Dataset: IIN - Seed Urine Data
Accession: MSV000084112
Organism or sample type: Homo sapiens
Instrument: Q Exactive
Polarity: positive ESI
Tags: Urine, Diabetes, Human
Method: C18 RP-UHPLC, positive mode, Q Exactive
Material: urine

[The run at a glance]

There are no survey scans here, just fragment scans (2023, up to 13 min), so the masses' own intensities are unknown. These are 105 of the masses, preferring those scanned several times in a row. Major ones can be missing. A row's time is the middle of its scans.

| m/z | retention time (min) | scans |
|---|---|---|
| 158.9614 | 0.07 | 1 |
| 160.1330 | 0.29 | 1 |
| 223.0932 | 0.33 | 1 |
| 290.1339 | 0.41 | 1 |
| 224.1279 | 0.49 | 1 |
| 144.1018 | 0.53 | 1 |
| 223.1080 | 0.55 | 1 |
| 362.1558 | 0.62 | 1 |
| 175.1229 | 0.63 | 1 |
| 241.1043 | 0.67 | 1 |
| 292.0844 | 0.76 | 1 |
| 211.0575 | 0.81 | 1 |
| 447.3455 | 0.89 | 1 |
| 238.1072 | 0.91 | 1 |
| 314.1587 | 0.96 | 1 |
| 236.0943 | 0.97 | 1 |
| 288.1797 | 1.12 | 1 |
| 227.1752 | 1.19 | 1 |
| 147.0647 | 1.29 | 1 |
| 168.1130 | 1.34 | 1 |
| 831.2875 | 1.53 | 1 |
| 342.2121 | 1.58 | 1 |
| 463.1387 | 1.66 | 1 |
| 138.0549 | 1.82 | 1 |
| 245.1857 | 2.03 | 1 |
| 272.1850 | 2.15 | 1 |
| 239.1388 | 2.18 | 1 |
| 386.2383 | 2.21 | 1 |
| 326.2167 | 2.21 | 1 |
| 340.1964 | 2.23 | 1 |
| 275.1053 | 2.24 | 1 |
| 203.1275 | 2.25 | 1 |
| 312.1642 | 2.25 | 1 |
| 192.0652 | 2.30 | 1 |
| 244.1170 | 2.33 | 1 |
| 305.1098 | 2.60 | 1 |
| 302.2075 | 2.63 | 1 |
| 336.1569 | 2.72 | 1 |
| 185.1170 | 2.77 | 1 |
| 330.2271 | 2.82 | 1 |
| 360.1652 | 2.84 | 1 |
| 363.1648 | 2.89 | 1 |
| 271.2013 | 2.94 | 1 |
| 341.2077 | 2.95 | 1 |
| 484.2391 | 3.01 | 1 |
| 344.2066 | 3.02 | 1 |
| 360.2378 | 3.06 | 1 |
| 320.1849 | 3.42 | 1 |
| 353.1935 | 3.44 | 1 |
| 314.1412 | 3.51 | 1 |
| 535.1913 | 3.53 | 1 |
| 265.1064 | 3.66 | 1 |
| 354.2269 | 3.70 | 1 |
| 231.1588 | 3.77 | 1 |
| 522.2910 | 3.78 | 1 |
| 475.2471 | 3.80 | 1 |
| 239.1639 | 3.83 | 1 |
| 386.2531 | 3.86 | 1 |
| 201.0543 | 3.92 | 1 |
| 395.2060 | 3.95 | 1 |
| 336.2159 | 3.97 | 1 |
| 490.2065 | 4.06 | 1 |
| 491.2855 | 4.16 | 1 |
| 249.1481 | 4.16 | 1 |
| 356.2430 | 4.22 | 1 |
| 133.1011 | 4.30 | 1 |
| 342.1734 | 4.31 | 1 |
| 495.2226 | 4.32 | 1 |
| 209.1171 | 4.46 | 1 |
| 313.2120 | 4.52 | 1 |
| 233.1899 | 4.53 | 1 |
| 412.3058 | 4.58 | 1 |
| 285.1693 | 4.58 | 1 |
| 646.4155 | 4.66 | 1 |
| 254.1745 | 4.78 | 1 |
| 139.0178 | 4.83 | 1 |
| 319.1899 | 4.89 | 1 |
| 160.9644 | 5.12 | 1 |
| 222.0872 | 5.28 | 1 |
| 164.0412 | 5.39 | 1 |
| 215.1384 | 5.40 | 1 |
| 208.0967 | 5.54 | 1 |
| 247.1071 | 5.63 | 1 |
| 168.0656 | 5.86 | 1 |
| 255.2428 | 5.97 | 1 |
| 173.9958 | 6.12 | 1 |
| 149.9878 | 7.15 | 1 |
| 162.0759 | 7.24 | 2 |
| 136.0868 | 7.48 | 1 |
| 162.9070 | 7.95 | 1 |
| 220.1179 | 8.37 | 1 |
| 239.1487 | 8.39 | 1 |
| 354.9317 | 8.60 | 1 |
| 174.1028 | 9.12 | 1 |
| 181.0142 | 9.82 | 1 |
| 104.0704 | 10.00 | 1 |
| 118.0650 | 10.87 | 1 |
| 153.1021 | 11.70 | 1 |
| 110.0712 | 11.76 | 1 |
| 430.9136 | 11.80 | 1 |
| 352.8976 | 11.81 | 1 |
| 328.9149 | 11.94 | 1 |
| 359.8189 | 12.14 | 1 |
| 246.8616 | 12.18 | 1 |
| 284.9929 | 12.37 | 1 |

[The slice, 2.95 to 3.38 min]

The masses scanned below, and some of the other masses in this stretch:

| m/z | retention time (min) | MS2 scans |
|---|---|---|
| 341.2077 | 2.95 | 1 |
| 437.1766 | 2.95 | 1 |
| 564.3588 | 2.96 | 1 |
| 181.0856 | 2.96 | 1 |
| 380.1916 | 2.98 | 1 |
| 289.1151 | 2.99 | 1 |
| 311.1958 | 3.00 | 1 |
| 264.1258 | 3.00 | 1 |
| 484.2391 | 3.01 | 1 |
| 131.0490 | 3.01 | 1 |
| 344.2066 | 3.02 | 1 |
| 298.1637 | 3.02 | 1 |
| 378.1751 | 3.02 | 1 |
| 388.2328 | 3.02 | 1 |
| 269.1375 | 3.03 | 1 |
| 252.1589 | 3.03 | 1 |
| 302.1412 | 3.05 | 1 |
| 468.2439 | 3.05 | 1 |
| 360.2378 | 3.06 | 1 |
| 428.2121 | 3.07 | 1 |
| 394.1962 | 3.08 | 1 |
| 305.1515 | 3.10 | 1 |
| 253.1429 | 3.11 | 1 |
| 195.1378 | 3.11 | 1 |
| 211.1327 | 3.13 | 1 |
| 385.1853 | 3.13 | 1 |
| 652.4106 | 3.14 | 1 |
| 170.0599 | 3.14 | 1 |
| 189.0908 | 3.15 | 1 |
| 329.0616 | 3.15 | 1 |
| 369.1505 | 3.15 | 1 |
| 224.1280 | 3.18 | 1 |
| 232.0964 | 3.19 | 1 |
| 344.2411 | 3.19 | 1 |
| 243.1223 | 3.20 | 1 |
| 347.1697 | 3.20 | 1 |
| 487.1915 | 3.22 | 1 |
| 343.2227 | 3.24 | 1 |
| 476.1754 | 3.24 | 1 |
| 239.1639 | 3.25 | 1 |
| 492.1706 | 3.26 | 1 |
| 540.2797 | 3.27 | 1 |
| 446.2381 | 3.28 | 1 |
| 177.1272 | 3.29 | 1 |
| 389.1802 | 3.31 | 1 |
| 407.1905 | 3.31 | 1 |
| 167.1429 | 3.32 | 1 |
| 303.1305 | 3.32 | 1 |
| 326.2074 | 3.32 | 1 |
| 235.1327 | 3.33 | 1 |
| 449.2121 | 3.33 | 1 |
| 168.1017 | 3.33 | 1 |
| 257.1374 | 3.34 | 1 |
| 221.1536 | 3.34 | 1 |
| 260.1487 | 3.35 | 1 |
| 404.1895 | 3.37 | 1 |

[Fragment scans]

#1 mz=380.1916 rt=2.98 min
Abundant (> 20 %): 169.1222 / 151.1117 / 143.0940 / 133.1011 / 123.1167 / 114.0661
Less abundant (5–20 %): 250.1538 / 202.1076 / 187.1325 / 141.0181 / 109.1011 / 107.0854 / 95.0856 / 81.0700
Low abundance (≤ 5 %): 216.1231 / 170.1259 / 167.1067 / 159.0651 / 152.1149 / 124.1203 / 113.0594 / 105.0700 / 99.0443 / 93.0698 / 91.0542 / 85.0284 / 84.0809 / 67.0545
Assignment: Tentative composition C16H30NO9+. This ion alone may not settle the call. (p = 0.65).
Assigned peaks: 67.0545: C5H7+; 81.0700: C6H9+; 85.0284: C4H5O2+; 93.0698: C7H9+; 95.0856: C7H11+; 107.0854: C8H11+; 109.1011: C8H13+; 123.1167: C9H15+; 133.1011: C10H13+; 141.0181: C6H5O4+; 151.1117: C10H15O+; 169.1222: C10H17O2+; 187.1325: C10H19O3+; 202.1076: C9H16NO4+; 216.1231: C10H18NO4+

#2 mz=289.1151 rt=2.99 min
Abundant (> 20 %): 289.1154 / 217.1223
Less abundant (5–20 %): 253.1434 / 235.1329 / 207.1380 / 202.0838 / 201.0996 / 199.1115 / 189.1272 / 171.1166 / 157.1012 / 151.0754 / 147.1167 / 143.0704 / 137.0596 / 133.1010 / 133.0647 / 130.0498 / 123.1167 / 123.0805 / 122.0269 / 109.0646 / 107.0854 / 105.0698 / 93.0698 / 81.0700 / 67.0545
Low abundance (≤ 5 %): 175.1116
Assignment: Likely formula C13H18N2O4 ([M+Na]+, ion C13H18N2NaO4+). A better scan would help confirm this. (p = 0.71).
Assigned peaks: 67.0545: C5H7+; 81.0700: C6H9+; 93.0698: C7H9+; 105.0698: C8H9+; 107.0854: C8H11+; 109.0646: C7H9O+; 123.0805: C8H11O+; 123.1167: C9H15+; 130.0498: C5H8NO3+; 133.0647: C9H9O+; 133.1010: C10H13+; 137.0596: C8H9O2+; 143.0704: C7H11O3+; 147.1167: C11H15+; 151.0754: C9H11O2+; 157.1012: C12H13+; 175.1116: C12H15O+; 201.0996: C10H14N2NaO+; 202.0838: C10H13NNaO2+; 289.1154: C13H18N2NaO4+ precursor

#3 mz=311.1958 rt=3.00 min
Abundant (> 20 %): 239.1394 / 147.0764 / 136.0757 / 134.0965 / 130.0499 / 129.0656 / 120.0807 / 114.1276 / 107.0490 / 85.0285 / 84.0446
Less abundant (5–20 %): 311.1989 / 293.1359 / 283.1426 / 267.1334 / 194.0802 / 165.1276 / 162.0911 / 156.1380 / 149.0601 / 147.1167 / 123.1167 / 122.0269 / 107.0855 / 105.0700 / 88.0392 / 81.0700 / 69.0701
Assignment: Likely formula C16H26N2O4 ([M+H]+, ion C16H27N2O4+). (p = 0.82). Class: Carboxylic acids and derivatives.
Assigned peaks: 69.0701: C5H9+; 81.0700: C6H9+; 84.0446: C4H6NO+; 85.0285: C4H5O2+; 88.0392: C3H6NO2+; 105.0700: C8H9+; 107.0490: C7H7O+; 107.0855: C8H11+; 114.1276: C7H16N+; 120.0807: C8H10N+; 123.1167: C9H15+; 129.0656: C5H9N2O2+; 130.0499: C5H8NO3+; 134.0965: C9H12N+; 136.0757: C8H10NO+; 147.0764: C5H11N2O3+; 147.1167: C11H15+; 149.0601: C9H9O2+; 156.1380: C9H18NO+; 162.0911: C10H12NO+; 165.1276: C11H17O+; 194.0802: C10H12NO3+; 239.1394: C12H19N2O3+; 267.1334: C13H19N2O4+; 311.1989: C16H27N2O4+ precursor

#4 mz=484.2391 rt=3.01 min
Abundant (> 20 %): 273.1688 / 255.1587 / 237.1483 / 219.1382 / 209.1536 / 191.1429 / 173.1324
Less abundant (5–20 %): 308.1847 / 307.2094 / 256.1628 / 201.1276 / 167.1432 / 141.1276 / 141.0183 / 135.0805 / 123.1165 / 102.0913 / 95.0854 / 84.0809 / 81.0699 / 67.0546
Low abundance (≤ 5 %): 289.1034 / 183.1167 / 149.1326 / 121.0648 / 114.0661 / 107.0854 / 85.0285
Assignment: Likely formula C20H34O12 ([M+NH4]+, ion C20H38NO12+). (p = 0.94). Class: Fatty Acyls.
Assigned peaks: 67.0546: C5H7+; 81.0699: C6H9+; 85.0285: C4H5O2+; 95.0854: C7H11+; 107.0854: C8H11+; 121.0648: C8H9O+; 123.1165: C9H15+; 135.0805: C9H11O+; 141.0183: C6H5O4+; 141.1276: C9H17O+; 149.1326: C11H17+; 167.1432: C11H19O+; 173.1324: C13H17+; 183.1167: C14H15+; 191.1429: C13H19O+; 201.1276: C14H17O+; 209.1536: C13H21O2+; 219.1382: C14H19O2+; 237.1483: C14H21O3+; 255.1587: C14H23O4+; 273.1688: C14H25O5+; 308.1847: C17H26NO4+

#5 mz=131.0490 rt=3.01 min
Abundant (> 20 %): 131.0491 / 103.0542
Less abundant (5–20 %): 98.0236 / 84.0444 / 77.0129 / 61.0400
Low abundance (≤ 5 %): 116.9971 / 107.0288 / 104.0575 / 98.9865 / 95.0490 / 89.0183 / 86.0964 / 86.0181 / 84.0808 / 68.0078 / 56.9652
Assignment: Ion formula C9H7O+; adduct and structure open. A better scan would help confirm this. (p = 0.93).
Assigned peaks: 103.0542: C8H7+; 131.0491: C9H7O+ precursor

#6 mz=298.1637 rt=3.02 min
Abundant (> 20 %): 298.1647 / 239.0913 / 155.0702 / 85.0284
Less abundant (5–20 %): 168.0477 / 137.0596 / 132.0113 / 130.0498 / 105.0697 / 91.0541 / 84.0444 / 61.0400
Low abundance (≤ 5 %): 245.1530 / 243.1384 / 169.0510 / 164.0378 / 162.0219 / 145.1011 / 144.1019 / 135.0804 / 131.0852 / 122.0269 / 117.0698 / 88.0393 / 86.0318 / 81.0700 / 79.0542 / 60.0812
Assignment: Tentative formulas, best first: C15H24NO5+ 0.18. Neutral losses: C3H9N to 239.0913. Small ions: 155.0702 C8H11O3+, 130.0498 C5H8NO3+, 105.0697 C8H9+, 91.0541 C7H7+, 85.0284 C4H5O2+, 84.0444 C4H6NO+. Commonly read as 85.0284 (the acylcarnitine marker), though other structures fit.

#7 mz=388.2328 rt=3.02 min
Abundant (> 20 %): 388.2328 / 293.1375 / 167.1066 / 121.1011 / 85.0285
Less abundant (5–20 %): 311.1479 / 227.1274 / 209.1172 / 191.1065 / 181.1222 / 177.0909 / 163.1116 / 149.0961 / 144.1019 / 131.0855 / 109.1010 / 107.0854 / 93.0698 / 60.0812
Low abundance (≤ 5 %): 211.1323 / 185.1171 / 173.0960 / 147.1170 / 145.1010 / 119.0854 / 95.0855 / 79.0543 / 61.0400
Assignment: A weak lead: CAR 12:2;O3, C19H33NO7, [M+H]+. (p = 0.58).
Assigned peaks: 60.0812: C3H10N+; 79.0543: C6H7+; 85.0285: C4H5O2+; 93.0698: C7H9+; 95.0855: C7H11+; 107.0854: C8H11+; 109.1010: C8H13+; 119.0854: C9H11+; 121.1011: C9H13+; 131.0855: C10H11+; 144.1019: C7H14NO2+; 145.1010: C11H13+; 147.1170: C11H15+; 149.0961: C10H13O+; 163.1116: C11H15O+; 167.1066: C10H15O2+; 173.0960: C12H13O+; 177.0909: C11H13O2+; 181.1222: C11H17O2+; 185.1171: C10H17O3+; 191.1065: C12H15O2+; 209.1172: C12H17O3+; 211.1323: C12H19O3+; 227.1274: C12H19O4+; 293.1375: C16H21O5+; 311.1479: C16H23O6+; 388.2328: C19H34NO7+ precursor

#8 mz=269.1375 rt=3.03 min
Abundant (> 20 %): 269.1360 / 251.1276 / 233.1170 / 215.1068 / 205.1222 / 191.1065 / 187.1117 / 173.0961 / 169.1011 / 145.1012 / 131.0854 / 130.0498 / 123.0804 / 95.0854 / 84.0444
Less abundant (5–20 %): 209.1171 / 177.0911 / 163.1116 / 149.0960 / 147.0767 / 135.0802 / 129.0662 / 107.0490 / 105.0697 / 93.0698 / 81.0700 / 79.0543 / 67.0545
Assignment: Tentative composition C14H21O5+. A better scan would help confirm this. (p = 0.78).
Assigned peaks: 67.0545: C5H7+; 79.0543: C6H7+; 81.0700: C6H9+; 93.0698: C7H9+; 95.0854: C7H11+; 105.0697: C8H9+; 107.0490: C7H7O+; 123.0804: C8H11O+; 131.0854: C10H11+; 135.0802: C9H11O+; 145.1012: C11H13+; 149.0960: C10H13O+; 163.1116: C11H15O+; 169.1011: C13H13+; 173.0961: C12H13O+; 177.0911: C11H13O2+; 187.1117: C13H15O+; 191.1065: C12H15O2+; 205.1222: C13H17O2+; 209.1171: C12H17O3+; 215.1068: C14H15O2+; 233.1170: C14H17O3+; 251.1276: C14H19O4+; 269.1360: C14H21O5+ precursor

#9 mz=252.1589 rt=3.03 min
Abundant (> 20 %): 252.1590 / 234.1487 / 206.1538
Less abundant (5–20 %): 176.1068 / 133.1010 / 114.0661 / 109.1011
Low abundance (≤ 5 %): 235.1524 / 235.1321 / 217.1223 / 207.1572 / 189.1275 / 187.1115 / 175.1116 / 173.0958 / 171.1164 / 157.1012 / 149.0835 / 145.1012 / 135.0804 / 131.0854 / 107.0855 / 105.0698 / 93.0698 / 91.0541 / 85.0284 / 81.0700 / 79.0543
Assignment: Likely formula C14H21NO3 ([M+H]+, ion C14H22NO3+). (p = 0.84).
Assigned peaks: 81.0700: C6H9+; 85.0284: C4H5O2+; 91.0541: C7H7+; 93.0698: C7H9+; 105.0698: C8H9+; 107.0855: C8H11+; 109.1011: C8H13+; 131.0854: C10H11+; 133.1010: C10H13+; 135.0804: C9H11O+; 145.1012: C11H13+; 157.1012: C12H13+; 171.1164: C13H15+; 173.0958: C12H13O+; 175.1116: C12H15O+; 176.1068: C11H14NO+; 187.1115: C13H15O+; 189.1275: C13H17O+; 206.1538: C13H20NO+; 217.1223: C14H17O2+; 234.1487: C14H20NO2+; 235.1321: C14H19O3+; 252.1590: C14H22NO3+ precursor

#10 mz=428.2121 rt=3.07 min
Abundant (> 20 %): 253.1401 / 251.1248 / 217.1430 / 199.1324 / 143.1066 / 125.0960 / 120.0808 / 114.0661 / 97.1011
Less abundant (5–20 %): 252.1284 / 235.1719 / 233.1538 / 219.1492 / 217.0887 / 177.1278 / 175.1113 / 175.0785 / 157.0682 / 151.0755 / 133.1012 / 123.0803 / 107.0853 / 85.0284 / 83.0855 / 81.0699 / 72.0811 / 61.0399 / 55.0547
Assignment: Ion formula C17H34NO11+; adduct and structure open. (p = 0.99). Class: Fatty Acyls.
Assigned peaks: 55.0547: C4H7+; 81.0699: C6H9+; 83.0855: C6H11+; 85.0284: C4H5O2+; 97.1011: C7H13+; 107.0853: C8H11+; 123.0803: C8H11O+; 125.0960: C8H13O+; 133.1012: C10H13+; 143.1066: C8H15O2+; 151.0755: C9H11O2+; 175.1113: C12H15O+; 177.1278: C12H17O+; 199.1324: C11H19O3+; 217.1430: C11H21O4+; 233.1538: C15H21O2+

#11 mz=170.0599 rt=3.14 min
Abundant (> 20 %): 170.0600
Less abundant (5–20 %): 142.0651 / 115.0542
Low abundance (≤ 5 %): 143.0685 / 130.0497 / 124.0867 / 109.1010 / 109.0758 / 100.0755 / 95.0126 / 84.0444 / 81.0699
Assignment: Ion formula C11H8NO+; adduct and structure open. (p = 1.00).
Assigned peaks: 115.0542: C9H7+; 142.0651: C10H8N+; 170.0600: C11H8NO+ precursor

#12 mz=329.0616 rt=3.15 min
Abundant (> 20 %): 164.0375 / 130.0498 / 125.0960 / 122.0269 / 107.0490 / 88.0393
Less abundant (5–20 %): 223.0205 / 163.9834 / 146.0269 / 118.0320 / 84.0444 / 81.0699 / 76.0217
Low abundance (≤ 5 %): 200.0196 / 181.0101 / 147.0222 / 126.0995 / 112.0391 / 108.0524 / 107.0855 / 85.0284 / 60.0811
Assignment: Likely formula C13H16N2O4S2 ([M+H]+, ion C13H17N2O4S2+). (p = 0.98). Class: Carboxylic acids and derivatives.
Assigned peaks: 76.0217: C2H6NS+; 81.0699: C6H9+; 84.0444: C4H6NO+; 88.0393: C3H6NO2+; 107.0490: C7H7O+; 107.0855: C8H11+; 118.0320: C4H8NOS+; 122.0269: C3H8NO2S+; 125.0960: C8H13O+; 130.0498: C5H8NO3+; 146.0269: C5H8NO2S+; 163.9834: C4H6NO2S2+; 164.0375: C5H10NO3S+; 223.0205: C6H11N2O3S2+

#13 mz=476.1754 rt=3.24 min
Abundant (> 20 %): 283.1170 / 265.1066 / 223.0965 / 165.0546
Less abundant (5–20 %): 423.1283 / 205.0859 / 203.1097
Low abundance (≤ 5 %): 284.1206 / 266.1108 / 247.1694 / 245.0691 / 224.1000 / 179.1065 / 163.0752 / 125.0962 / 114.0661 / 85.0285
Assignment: Likely formula C20H26O12 ([M+NH4]+, ion C20H30NO12+). (p = 0.99).
Assigned peaks: 165.0546: C9H9O3+; 205.0859: C12H13O3+; 223.0965: C12H15O4+; 265.1066: C14H17O5+; 283.1170: C14H19O6+; 423.1283: C20H23O10+

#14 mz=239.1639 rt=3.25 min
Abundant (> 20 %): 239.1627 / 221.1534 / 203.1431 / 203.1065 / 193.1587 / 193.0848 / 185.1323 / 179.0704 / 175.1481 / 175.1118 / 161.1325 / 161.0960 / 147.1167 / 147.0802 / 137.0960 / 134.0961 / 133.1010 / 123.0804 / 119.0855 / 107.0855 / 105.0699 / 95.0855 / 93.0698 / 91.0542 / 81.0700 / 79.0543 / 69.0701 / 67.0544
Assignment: Level 3: related to the [M+H-H2O]+ ion of 5-hydroxyculmorin, CC1(C)C(O)CCC2(C)C3C(O)CC2(C)C(O)C31, with +O -CH2 (+1.9793 Da). That gives C14H23O3+. The formula is firmer than the structure.
Assigned peaks: 67.0544: C5H7+; 69.0701: C5H9+; 79.0543: C6H7+; 81.0700: C6H9+; 91.0542: C7H7+; 93.0698: C7H9+; 95.0855: C7H11+; 105.0699: C8H9+; 107.0855: C8H11+; 119.0855: C9H11+; 123.0804: C8H11O+; 133.1010: C10H13+; 137.0960: C9H13O+; 147.1167: C11H15+; 161.0960: C11H13O+; 161.1325: C12H17+; 175.1118: C12H15O+; 175.1481: C13H19+; 193.1587: C13H21O+; 203.1431: C14H19O+; 221.1534: C14H21O2+; 239.1627: C14H23O3+ precursor

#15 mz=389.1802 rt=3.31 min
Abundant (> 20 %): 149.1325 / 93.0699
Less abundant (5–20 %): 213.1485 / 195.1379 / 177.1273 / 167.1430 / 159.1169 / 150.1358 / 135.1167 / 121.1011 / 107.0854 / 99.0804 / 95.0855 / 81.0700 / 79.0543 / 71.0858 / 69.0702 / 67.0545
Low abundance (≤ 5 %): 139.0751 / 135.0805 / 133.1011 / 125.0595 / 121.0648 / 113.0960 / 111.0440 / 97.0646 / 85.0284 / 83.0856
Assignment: Ion formula C18H29O9+; adduct and structure open. (p = 0.99).
Assigned peaks: 67.0545: C5H7+; 69.0702: C5H9+; 71.0858: C5H11+; 79.0543: C6H7+; 81.0700: C6H9+; 85.0284: C4H5O2+; 93.0699: C7H9+; 95.0855: C7H11+; 99.0804: C6H11O+; 107.0854: C8H11+; 111.0440: C6H7O2+; 113.0960: C7H13O+; 121.1011: C9H13+; 135.1167: C10H15+; 149.1325: C11H17+; 159.1169: C12H15+; 167.1430: C11H19O+; 177.1273: C12H17O+; 195.1379: C12H19O2+; 213.1485: C12H21O3+

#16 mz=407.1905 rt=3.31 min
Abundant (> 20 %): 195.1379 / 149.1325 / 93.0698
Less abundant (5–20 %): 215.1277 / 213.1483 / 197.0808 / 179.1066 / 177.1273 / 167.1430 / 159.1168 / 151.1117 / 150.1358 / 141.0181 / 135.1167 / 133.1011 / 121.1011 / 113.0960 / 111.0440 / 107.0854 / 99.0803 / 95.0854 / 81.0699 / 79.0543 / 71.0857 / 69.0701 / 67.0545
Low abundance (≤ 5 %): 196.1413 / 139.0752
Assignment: Ion formula C18H31O10+; adduct and structure open. (p = 0.99).
Assigned peaks: 67.0545: C5H7+; 69.0701: C5H9+; 71.0857: C5H11+; 79.0543: C6H7+; 81.0699: C6H9+; 93.0698: C7H9+; 95.0854: C7H11+; 99.0803: C6H11O+; 107.0854: C8H11+; 111.0440: C6H7O2+; 113.0960: C7H13O+; 121.1011: C9H13+; 133.1011: C10H13+; 135.1167: C10H15+; 141.0181: C6H5O4+; 149.1325: C11H17+; 151.1117: C10H15O+; 159.1168: C12H15+; 167.1430: C11H19O+; 177.1273: C12H17O+; 179.1066: C11H15O2+; 195.1379: C12H19O2+; 197.0808: C10H13O4+; 213.1483: C12H21O3+; 215.1277: C11H19O4+

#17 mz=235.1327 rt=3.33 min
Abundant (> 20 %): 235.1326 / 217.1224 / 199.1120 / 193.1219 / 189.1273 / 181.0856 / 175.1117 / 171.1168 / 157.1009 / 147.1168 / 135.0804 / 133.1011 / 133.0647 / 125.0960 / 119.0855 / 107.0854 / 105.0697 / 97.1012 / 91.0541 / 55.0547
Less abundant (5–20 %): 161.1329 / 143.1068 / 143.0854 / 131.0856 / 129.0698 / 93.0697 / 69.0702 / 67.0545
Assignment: Ion formula C14H19O3+; adduct and structure open. (p = 1.00).
Assigned peaks: 55.0547: C4H7+; 67.0545: C5H7+; 69.0702: C5H9+; 91.0541: C7H7+; 93.0697: C7H9+; 97.1012: C7H13+; 105.0697: C8H9+; 107.0854: C8H11+; 119.0855: C9H11+; 125.0960: C8H13O+; 129.0698: C10H9+; 131.0856: C10H11+; 133.0647: C9H9O+; 133.1011: C10H13+; 135.0804: C9H11O+; 143.0854: C11H11+; 143.1068: C8H15O2+; 147.1168: C11H15+; 157.1009: C12H13+; 161.1329: C12H17+; 171.1168: C13H15+; 175.1117: C12H15O+; 181.0856: C10H13O3+; 189.1273: C13H17O+; 193.1219: C12H17O2+; 199.1120: C14H15O+; 217.1224: C14H17O2+; 235.1326: C14H19O3+ precursor

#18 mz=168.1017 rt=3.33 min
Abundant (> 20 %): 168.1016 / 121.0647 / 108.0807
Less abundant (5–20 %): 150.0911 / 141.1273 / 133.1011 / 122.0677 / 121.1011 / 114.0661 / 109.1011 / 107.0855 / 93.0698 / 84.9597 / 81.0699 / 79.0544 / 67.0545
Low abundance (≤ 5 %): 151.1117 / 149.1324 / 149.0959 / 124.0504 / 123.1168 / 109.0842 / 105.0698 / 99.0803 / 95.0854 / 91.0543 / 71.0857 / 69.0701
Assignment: Ion formula C9H14NO2+; adduct and structure open. (p = 0.99).
Assigned peaks: 67.0545: C5H7+; 79.0544: C6H7+; 81.0699: C6H9+; 93.0698: C7H9+; 105.0698: C8H9+; 107.0855: C8H11+; 108.0807: C7H10N+; 109.1011: C8H13+; 121.0647: C8H9O+; 150.0911: C9H12NO+; 168.1016: C9H14NO2+ precursor

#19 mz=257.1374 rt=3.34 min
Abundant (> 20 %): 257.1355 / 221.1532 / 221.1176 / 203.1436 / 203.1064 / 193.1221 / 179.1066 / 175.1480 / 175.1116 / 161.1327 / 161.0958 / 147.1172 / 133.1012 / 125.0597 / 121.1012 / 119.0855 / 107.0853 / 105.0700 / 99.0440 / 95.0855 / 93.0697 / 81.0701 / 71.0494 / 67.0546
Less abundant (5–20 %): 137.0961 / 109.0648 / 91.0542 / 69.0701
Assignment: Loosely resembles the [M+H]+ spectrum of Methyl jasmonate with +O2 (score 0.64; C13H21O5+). Tentative formulas, best first: C13H21O5+ 0.89. Under C13H21O5+: fragment formulas: 221.1176 C13H17O3+, 203.1064 C13H15O2+, 193.1221 C12H17O2+, 179.1066 C11H15O2+, 175.1116 C12H15O+, 161.1327 C12H17+, 161.0958 C11H13O+, 147.1172 C11H15+, 137.0961 C9H13O+, 133.1012 C10H13+, 125.0597 C7H9O2+, 121.1012 C9H13+, 119.0855 C9H11+, 109.0648 C7H9O+, 107.0853 C8H11+, 105.0700 C8H9+, 99.0440 C5H7O2+, 95.0855 C7H11+, 93.0697 C7H9+, 91.0542 C7H7+, 81.0701 C6H9+, 71.0494 C4H7O+, 69.0701 C5H9+, 67.0546 C5H7+. Neutral losses: 3 H2O to 203.1064, CH2O2 + H2O to 193.1221, C6H10O5 to 95.0855.

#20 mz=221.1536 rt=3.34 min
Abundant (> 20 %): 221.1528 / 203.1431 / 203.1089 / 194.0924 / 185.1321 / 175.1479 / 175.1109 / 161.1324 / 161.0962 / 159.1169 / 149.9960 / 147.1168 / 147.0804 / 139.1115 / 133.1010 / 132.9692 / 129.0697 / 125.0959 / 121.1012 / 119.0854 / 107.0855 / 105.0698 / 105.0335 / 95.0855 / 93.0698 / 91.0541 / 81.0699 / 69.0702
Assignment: Ion formula C14H21O2+; adduct and structure open. (p = 1.00).
Assigned peaks: 69.0702: C5H9+; 81.0699: C6H9+; 91.0541: C7H7+; 93.0698: C7H9+; 95.0855: C7H11+; 105.0335: C7H5O+; 105.0698: C8H9+; 107.0855: C8H11+; 119.0854: C9H11+; 121.1012: C9H13+; 125.0959: C8H13O+; 133.1010: C10H13+; 139.1115: C9H15O+; 147.0804: C10H11O+; 147.1168: C11H15+; 159.1169: C12H15+; 161.0962: C11H13O+; 161.1324: C12H17+; 175.1109: C12H15O+; 175.1479: C13H19+; 185.1321: C14H17+; 203.1431: C14H19O+; 221.1528: C14H21O2+ precursor

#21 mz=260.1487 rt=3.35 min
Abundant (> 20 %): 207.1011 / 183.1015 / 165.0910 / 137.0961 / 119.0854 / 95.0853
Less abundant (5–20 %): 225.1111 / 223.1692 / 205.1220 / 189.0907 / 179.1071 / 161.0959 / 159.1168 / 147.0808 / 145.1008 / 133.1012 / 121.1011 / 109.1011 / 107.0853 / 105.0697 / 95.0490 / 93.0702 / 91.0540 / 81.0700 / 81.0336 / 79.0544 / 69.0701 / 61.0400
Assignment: Likely formula C12H18O5 ([M+NH4]+, ion C12H22NO5+). (p = 0.99).
Assigned peaks: 69.0701: C5H9+; 79.0544: C6H7+; 81.0336: C5H5O+; 81.0700: C6H9+; 91.0540: C7H7+; 93.0702: C7H9+; 95.0490: C6H7O+; 95.0853: C7H11+; 105.0697: C8H9+; 107.0853: C8H11+; 109.1011: C8H13+; 119.0854: C9H11+; 121.1011: C9H13+; 133.1012: C10H13+; 137.0961: C9H13O+; 145.1008: C11H13+; 147.0808: C10H11O+; 161.0959: C11H13O+; 165.0910: C10H13O2+; 179.1071: C11H15O2+; 183.1015: C10H15O3+; 189.0907: C12H13O2+; 207.1011: C12H15O3+; 225.1111: C12H17O4+

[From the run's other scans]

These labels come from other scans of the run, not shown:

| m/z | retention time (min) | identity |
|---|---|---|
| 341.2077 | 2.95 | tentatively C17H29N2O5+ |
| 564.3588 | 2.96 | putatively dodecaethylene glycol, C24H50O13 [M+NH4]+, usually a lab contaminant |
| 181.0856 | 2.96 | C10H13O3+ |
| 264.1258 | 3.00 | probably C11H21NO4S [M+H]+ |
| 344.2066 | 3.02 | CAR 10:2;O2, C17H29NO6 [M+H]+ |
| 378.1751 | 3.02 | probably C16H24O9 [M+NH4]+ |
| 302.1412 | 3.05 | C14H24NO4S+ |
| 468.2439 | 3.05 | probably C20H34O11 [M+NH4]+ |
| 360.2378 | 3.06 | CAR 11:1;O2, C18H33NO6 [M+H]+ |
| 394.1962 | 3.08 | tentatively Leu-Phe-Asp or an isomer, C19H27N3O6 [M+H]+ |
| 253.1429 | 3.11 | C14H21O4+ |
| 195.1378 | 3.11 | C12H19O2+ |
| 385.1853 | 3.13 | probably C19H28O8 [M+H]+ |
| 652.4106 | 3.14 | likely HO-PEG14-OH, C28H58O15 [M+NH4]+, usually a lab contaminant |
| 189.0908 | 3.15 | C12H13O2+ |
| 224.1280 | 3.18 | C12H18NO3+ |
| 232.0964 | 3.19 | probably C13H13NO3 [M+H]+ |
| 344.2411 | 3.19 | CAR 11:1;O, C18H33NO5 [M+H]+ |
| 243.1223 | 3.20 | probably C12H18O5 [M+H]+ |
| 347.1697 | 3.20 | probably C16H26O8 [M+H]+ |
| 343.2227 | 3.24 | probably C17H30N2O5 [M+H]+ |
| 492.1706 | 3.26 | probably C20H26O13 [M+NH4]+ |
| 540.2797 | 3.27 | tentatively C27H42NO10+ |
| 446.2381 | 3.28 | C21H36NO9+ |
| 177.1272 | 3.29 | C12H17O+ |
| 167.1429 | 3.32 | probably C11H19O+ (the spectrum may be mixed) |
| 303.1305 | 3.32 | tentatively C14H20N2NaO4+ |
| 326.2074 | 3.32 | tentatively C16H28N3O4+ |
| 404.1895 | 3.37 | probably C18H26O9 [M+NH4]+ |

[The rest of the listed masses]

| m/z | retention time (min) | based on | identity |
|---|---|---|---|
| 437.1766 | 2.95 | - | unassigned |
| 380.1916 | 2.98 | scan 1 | tentatively C16H30NO9+ |
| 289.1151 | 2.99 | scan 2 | probably C13H18N2O4 [M+Na]+ |
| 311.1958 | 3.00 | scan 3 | probably C16H26N2O4 [M+H]+ |
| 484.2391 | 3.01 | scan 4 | probably C20H34O12 [M+NH4]+ |
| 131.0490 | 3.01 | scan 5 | probably C9H7O+ |
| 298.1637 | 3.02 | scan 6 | unassigned |
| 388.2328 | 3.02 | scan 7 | tentatively CAR 12:2;O3, C19H33NO7 [M+H]+ |
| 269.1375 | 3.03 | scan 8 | tentatively C14H21O5+ |
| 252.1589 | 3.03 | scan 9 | probably C14H21NO3 [M+H]+ |
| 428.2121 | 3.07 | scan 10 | C17H34NO11+ |
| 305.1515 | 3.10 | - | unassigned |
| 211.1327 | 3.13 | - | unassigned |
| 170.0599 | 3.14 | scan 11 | C11H8NO+ |
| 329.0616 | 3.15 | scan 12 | probably C13H16N2O4S2 [M+H]+ |
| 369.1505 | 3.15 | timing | probably [M+Na]+ of the molecule that gives 347.1697 (C16H26O8) |
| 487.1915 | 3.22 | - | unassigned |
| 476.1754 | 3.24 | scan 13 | probably C20H26O12 [M+NH4]+ |
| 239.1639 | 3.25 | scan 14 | C14H23O3+ |
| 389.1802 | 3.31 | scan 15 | C18H29O9+ |
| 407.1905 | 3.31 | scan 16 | C18H31O10+ |
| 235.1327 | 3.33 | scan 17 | C14H19O3+ |
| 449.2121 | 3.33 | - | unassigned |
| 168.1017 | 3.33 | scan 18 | C9H14NO2+ |
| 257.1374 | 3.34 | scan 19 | unassigned |
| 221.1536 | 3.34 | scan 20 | C14H21O2+ |
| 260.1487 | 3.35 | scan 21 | probably C12H18O5 [M+NH4]+ |

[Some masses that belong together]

- At 3.20 min, 2 masses probably come from one molecule, C16H26O8: 347.1697 [M+H]+ and 369.1505 [M+Na]+.